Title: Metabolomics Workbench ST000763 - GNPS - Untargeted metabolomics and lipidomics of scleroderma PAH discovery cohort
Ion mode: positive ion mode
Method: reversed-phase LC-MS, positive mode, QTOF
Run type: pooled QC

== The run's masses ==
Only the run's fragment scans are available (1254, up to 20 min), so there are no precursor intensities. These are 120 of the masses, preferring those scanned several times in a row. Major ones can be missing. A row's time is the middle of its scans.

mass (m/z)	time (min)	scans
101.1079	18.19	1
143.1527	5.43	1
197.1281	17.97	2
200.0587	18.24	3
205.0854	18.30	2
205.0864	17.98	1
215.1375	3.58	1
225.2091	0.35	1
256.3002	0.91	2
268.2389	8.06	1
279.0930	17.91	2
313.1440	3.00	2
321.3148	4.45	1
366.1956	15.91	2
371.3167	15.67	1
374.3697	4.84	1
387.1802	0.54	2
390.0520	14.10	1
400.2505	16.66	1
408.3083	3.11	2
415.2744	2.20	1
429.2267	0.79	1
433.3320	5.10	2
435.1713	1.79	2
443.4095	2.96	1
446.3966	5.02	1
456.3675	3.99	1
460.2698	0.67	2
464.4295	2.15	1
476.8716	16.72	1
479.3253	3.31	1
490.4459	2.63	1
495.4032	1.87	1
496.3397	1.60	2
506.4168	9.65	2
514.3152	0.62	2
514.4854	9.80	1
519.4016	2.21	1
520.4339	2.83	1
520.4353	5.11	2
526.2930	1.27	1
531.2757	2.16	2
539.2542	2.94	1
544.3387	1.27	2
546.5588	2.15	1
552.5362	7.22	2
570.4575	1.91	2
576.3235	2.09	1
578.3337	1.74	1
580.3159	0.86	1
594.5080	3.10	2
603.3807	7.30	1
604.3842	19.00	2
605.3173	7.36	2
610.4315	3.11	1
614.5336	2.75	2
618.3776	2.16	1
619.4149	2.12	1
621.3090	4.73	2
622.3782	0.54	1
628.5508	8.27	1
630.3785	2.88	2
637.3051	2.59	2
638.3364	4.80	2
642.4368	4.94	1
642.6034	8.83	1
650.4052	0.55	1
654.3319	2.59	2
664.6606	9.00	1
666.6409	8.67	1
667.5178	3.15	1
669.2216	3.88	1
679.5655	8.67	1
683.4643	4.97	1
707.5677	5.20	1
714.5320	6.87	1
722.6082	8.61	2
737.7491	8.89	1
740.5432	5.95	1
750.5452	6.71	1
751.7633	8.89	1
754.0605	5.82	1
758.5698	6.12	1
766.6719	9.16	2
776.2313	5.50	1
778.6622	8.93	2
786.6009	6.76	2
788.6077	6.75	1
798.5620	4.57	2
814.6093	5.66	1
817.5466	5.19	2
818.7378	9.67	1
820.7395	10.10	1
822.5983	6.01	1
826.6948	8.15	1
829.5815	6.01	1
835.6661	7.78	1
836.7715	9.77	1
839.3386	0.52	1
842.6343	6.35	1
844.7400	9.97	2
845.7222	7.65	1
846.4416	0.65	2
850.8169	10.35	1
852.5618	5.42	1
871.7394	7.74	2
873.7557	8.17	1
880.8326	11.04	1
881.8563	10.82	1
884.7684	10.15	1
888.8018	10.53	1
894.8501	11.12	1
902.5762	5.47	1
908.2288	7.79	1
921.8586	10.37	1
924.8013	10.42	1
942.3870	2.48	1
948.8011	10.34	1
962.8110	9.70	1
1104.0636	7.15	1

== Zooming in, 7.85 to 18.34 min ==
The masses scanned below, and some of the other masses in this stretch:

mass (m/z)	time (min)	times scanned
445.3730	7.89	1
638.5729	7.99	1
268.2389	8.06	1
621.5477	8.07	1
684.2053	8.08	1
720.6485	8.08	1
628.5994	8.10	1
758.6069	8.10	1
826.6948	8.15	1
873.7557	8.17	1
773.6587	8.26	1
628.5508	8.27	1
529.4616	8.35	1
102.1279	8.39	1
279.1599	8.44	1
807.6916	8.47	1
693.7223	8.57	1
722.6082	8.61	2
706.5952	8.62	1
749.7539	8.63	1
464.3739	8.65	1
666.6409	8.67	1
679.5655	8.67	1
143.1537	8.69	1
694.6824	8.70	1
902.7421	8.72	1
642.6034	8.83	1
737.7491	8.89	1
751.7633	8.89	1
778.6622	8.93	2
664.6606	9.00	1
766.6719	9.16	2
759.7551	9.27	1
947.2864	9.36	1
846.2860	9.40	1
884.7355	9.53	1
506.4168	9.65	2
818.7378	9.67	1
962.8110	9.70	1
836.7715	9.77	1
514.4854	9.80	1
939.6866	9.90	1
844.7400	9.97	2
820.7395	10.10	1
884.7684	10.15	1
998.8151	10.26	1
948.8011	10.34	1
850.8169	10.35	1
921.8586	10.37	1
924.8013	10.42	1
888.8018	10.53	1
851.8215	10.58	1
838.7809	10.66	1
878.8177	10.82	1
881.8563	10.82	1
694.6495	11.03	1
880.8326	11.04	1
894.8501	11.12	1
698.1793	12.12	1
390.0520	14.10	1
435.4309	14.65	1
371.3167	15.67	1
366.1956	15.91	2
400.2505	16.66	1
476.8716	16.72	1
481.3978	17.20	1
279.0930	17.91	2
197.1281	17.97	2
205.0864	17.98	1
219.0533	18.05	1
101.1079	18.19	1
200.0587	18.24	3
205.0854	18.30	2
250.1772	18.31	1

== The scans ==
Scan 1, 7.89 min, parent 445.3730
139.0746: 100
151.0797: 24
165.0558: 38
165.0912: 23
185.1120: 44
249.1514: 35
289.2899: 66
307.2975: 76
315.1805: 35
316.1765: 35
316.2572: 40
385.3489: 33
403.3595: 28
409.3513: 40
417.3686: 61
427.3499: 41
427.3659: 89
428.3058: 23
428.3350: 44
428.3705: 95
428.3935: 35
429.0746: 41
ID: Precursor loses 2 H2O to 409.3513.

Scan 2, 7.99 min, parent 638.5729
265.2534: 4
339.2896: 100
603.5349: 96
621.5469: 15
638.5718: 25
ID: Peaks explained: 603.5349 C39H71O4+, 339.2896 C21H39O3+. The fragments point to diacylglycerol: DG 18:1_18:1, C39H72O5, [M+NH4]+. Double-bond positions are not determined.

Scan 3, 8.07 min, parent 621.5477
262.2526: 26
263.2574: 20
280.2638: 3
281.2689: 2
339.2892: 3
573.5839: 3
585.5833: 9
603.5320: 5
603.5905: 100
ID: Comes out with scan 2, and the two masses fit one molecule, C39H72O5, as [M+NH4]+ there and [M+H]+ here. That would make the ion C39H73O5+.

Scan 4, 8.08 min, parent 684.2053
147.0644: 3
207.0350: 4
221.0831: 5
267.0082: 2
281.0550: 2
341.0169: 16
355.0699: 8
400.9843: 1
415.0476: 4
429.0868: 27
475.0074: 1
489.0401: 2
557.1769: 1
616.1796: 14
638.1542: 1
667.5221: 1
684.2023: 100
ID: Likely siloxane background ion. (p = 0.95)

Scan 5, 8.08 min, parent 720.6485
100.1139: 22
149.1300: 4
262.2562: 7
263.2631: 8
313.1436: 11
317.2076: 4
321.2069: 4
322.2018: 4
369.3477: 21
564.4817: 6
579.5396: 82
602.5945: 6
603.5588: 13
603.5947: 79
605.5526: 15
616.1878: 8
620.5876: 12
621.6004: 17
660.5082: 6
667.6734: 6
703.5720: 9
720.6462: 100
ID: Best ion formula, uncertain: C45H86NO5+. A better scan would help confirm this. (p = 0.70)

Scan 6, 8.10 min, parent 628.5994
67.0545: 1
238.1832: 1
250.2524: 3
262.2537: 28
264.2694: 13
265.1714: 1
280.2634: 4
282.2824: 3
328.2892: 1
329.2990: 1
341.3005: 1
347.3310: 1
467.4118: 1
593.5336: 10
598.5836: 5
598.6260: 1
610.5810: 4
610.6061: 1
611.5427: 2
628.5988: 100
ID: Ion formula C42H78NO2+; adduct and structure open. A better scan would help confirm this. (p = 0.90)

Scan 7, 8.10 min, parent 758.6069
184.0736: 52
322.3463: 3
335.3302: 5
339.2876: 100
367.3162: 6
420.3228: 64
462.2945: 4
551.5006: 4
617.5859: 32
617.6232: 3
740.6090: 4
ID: Precursor loses C2H8NO4P to 617.5859. Ion formula C43H85NO7P+; adduct and structure open. (p = 0.99) Likely class: Glycerophospholipids.

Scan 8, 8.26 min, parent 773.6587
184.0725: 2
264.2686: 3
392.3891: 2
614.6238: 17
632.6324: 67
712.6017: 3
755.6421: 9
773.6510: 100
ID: A weak lead: PE-Cer 42:1;O2, C44H89N2O6P, [M+H]+. (p = 0.70)

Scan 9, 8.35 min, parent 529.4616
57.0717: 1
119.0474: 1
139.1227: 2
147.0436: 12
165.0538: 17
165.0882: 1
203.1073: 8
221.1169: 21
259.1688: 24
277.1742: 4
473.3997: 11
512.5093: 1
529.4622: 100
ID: Precursor loses C4H8 to 473.3997. [M+H]+ of C35H60O3; a weak lead is CCCCCCCCCCCCCCCCCCOC(=O)C=Cc1cc(C(C)(C)C)c(O)c(C(C)(C)C)c1 or something close to it. (p = 0.67)

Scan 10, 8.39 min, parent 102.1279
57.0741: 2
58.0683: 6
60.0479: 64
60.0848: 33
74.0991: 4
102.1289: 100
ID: Best ion formula, uncertain: C6H16N+.

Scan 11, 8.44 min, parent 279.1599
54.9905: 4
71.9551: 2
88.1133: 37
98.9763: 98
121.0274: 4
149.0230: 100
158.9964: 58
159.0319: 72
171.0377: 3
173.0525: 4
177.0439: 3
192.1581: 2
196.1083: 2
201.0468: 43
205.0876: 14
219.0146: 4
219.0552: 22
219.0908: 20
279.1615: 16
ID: Probably not a sample metabolite as such: calcium adduct ion, CaC10H27N2O4+. (p = 0.73)

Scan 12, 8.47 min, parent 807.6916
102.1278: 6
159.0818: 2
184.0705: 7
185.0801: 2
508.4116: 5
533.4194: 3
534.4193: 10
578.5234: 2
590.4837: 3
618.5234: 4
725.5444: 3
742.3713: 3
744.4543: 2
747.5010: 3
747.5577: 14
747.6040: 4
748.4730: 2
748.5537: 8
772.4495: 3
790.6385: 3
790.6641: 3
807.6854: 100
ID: Precursor loses NH3 to 790.6641. Low-mass fragments fit 102.1278 C6H16N+.

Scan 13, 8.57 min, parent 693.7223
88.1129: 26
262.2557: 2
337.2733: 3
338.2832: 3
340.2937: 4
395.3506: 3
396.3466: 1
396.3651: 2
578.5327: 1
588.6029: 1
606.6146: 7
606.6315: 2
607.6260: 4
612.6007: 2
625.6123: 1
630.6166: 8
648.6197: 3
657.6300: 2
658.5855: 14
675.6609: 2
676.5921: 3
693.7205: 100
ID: Likely inorganic or metal-containing ion. A better scan would help confirm this. (p = 0.78)

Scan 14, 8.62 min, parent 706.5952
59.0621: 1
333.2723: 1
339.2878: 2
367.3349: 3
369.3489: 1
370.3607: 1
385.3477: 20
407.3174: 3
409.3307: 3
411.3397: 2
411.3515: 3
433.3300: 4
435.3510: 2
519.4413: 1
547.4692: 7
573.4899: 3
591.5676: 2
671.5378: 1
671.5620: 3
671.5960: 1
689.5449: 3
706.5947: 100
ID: Precursor loses H2O + NH3 to 671.5620. Best ion formula, uncertain: C43H80NO6+.

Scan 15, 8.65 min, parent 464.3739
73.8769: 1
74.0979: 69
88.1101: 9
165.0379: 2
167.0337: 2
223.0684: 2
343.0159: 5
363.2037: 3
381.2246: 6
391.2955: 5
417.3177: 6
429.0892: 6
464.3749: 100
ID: Best ion formula, uncertain: C28H50NO4+. A better scan would help confirm this.

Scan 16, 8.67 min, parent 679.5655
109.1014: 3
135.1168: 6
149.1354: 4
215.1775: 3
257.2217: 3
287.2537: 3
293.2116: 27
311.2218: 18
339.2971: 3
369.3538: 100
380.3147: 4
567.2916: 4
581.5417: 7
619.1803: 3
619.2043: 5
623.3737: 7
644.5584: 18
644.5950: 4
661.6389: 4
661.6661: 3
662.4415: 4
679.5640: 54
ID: Best ion formula, uncertain: C45H75O4+. A better scan would help confirm this. (p = 0.69)

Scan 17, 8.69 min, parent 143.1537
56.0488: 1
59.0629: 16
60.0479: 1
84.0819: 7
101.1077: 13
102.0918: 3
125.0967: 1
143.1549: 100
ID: Precursor loses C3H6 to 101.1077. Fragments: 101.1077 C5H13N2+, 84.0819 C5H10N+. Likely formula C8H18N2 ([M+H]+, ion C8H19N2+). (p = 0.87). Likely class: Organonitrogen compounds.
Chance of each structure for C8H18N2 [M+H]+: N,N'-di(propan-2-yl)ethene-1,2-diamine, CC(C)NC=CNC(C)C 6%; N,N'-di(propan-2-yl)ethanimidamide, CC(=NC(C)C)NC(C)C 6%; other 88%

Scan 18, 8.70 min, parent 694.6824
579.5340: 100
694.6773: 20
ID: Likely inorganic or metal-containing ion. (p = 0.80)

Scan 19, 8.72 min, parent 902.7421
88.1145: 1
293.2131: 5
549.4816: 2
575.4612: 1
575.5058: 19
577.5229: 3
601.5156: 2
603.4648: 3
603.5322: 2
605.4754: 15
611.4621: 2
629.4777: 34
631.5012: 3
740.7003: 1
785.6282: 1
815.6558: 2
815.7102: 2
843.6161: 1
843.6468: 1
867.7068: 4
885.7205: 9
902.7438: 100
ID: Precursor loses NH3 to 885.7205, H2O + NH3 to 867.7068. Best ion formula, uncertain: C55H100NO8+.

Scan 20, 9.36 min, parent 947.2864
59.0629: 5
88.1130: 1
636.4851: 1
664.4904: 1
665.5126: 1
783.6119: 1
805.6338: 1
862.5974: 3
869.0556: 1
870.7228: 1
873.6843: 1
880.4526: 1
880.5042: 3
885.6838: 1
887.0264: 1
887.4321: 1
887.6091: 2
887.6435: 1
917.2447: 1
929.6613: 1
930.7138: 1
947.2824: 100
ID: Low-mass fragments fit 88.1130 C5H14N+.

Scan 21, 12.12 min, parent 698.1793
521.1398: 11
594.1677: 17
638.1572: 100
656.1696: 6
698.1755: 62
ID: Precursor loses C2H4O2 to 638.1572. Candidate ion formulas, none certain: C26H36NO21+ 0.11.

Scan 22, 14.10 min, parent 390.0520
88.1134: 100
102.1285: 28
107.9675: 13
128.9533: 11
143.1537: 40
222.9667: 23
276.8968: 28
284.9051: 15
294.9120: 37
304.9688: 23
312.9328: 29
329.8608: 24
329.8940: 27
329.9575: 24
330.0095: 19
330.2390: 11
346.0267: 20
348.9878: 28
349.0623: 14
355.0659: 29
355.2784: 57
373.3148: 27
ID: Low-mass fragments fit 143.1537 C8H19N2+, 102.1285 C6H16N+.

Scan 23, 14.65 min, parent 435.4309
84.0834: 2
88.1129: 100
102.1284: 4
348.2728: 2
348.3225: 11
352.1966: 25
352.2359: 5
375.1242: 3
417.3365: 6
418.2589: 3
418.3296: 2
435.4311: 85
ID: Low-mass fragments fit 88.1129 C5H14N+. Candidate ion formulas, none certain: C28H55N2O+ 0.17.

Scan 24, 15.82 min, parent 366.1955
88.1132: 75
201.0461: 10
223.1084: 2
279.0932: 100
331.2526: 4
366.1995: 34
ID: Low-mass fragments fit 88.1132 C5H14N+. Candidate ion formulas, none certain: C25H24N3+ 0.11.

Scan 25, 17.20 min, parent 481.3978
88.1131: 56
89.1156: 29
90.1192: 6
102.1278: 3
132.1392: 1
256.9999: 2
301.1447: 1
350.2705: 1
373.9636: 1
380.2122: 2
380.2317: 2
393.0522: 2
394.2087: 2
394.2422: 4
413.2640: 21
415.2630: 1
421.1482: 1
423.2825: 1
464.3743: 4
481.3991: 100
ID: Low-mass fragments fit 102.1278 C6H16N+, 88.1131 C5H14N+.

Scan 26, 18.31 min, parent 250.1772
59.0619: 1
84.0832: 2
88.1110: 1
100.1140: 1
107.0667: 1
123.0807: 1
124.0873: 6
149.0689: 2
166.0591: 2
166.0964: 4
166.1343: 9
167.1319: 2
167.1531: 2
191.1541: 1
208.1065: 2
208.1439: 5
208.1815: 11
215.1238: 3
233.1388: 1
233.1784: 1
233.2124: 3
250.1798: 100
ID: Ion formula C13H25NNaO2+; adduct and structure open. This ion alone may not settle the call.

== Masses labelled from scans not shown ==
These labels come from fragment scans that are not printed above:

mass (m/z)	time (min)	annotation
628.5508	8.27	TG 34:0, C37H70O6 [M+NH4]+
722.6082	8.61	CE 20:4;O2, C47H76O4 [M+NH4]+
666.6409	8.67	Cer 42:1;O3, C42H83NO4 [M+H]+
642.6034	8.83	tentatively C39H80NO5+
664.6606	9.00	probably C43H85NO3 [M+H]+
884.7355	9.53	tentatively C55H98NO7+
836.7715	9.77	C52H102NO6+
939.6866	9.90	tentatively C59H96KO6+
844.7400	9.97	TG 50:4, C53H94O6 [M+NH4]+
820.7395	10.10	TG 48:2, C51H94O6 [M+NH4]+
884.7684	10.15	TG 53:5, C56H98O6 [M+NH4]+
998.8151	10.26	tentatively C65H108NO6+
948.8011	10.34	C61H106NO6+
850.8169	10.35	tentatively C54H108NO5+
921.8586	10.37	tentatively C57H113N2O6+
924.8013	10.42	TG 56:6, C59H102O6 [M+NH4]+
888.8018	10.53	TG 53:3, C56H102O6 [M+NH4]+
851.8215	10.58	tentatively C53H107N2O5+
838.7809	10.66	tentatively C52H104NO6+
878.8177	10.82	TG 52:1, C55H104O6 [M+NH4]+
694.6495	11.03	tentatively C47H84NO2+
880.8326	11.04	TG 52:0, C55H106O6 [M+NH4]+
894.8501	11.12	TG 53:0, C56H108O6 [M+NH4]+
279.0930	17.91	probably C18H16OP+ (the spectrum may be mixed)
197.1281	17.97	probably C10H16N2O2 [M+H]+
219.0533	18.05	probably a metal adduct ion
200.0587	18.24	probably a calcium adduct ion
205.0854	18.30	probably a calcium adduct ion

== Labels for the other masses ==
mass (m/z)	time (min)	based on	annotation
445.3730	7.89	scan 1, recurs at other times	unassigned (perhaps background, or a peak's tail)
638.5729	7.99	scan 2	DG 18:1_18:1, C39H72O5 [M+NH4]+
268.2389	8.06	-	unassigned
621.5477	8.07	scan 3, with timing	probably [M+H]+ of the molecule that gives 638.5729 (DG 18:1_18:1)
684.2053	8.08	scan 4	probably a siloxane background ion
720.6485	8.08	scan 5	tentatively C45H86NO5+
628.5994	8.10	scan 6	probably C42H78NO2+
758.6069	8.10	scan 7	C43H85NO7P+
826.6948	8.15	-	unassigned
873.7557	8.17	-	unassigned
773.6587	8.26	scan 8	tentatively PE-Cer 42:1;O2, C44H89N2O6P [M+H]+
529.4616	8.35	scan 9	tentatively CCCCCCCCCCCCCCCCCCOC(=O)C=Cc1cc(C(C)(C)C)c(O)c(C(C)(C)C)c1 or an isomer, C35H60O3 [M+H]+, usually a lab contaminant
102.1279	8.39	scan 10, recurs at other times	tentatively C6H16N+ (perhaps background, or a peak's tail)
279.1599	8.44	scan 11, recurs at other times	probably a calcium adduct ion (perhaps background, or a peak's tail)
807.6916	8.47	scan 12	unassigned
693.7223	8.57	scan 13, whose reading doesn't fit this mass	unassigned
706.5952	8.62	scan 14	tentatively C43H80NO6+
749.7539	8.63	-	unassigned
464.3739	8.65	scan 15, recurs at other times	tentatively C28H50NO4+ (perhaps background, or a peak's tail)
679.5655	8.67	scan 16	tentatively C45H75O4+
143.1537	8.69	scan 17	probably C8H18N2 [M+H]+
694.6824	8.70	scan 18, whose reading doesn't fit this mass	unassigned
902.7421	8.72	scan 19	tentatively C55H100NO8+
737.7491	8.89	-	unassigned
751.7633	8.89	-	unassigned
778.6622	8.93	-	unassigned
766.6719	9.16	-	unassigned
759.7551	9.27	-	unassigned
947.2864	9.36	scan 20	unassigned
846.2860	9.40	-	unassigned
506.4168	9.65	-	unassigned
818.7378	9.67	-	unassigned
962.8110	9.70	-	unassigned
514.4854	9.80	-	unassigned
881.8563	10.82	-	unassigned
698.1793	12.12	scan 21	unassigned
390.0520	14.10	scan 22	unassigned
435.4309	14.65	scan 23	unassigned
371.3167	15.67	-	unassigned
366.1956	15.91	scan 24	unassigned
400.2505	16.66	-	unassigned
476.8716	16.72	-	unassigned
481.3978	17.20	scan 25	unassigned
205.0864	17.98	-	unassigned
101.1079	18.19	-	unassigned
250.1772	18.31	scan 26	probably C13H25NNaO2+

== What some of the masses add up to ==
- At 7.99 min, 2 masses probably come from one molecule, DG 18:1_18:1 (C39H72O5): 638.5729 [M+NH4]+ and 621.5477 [M+H]+.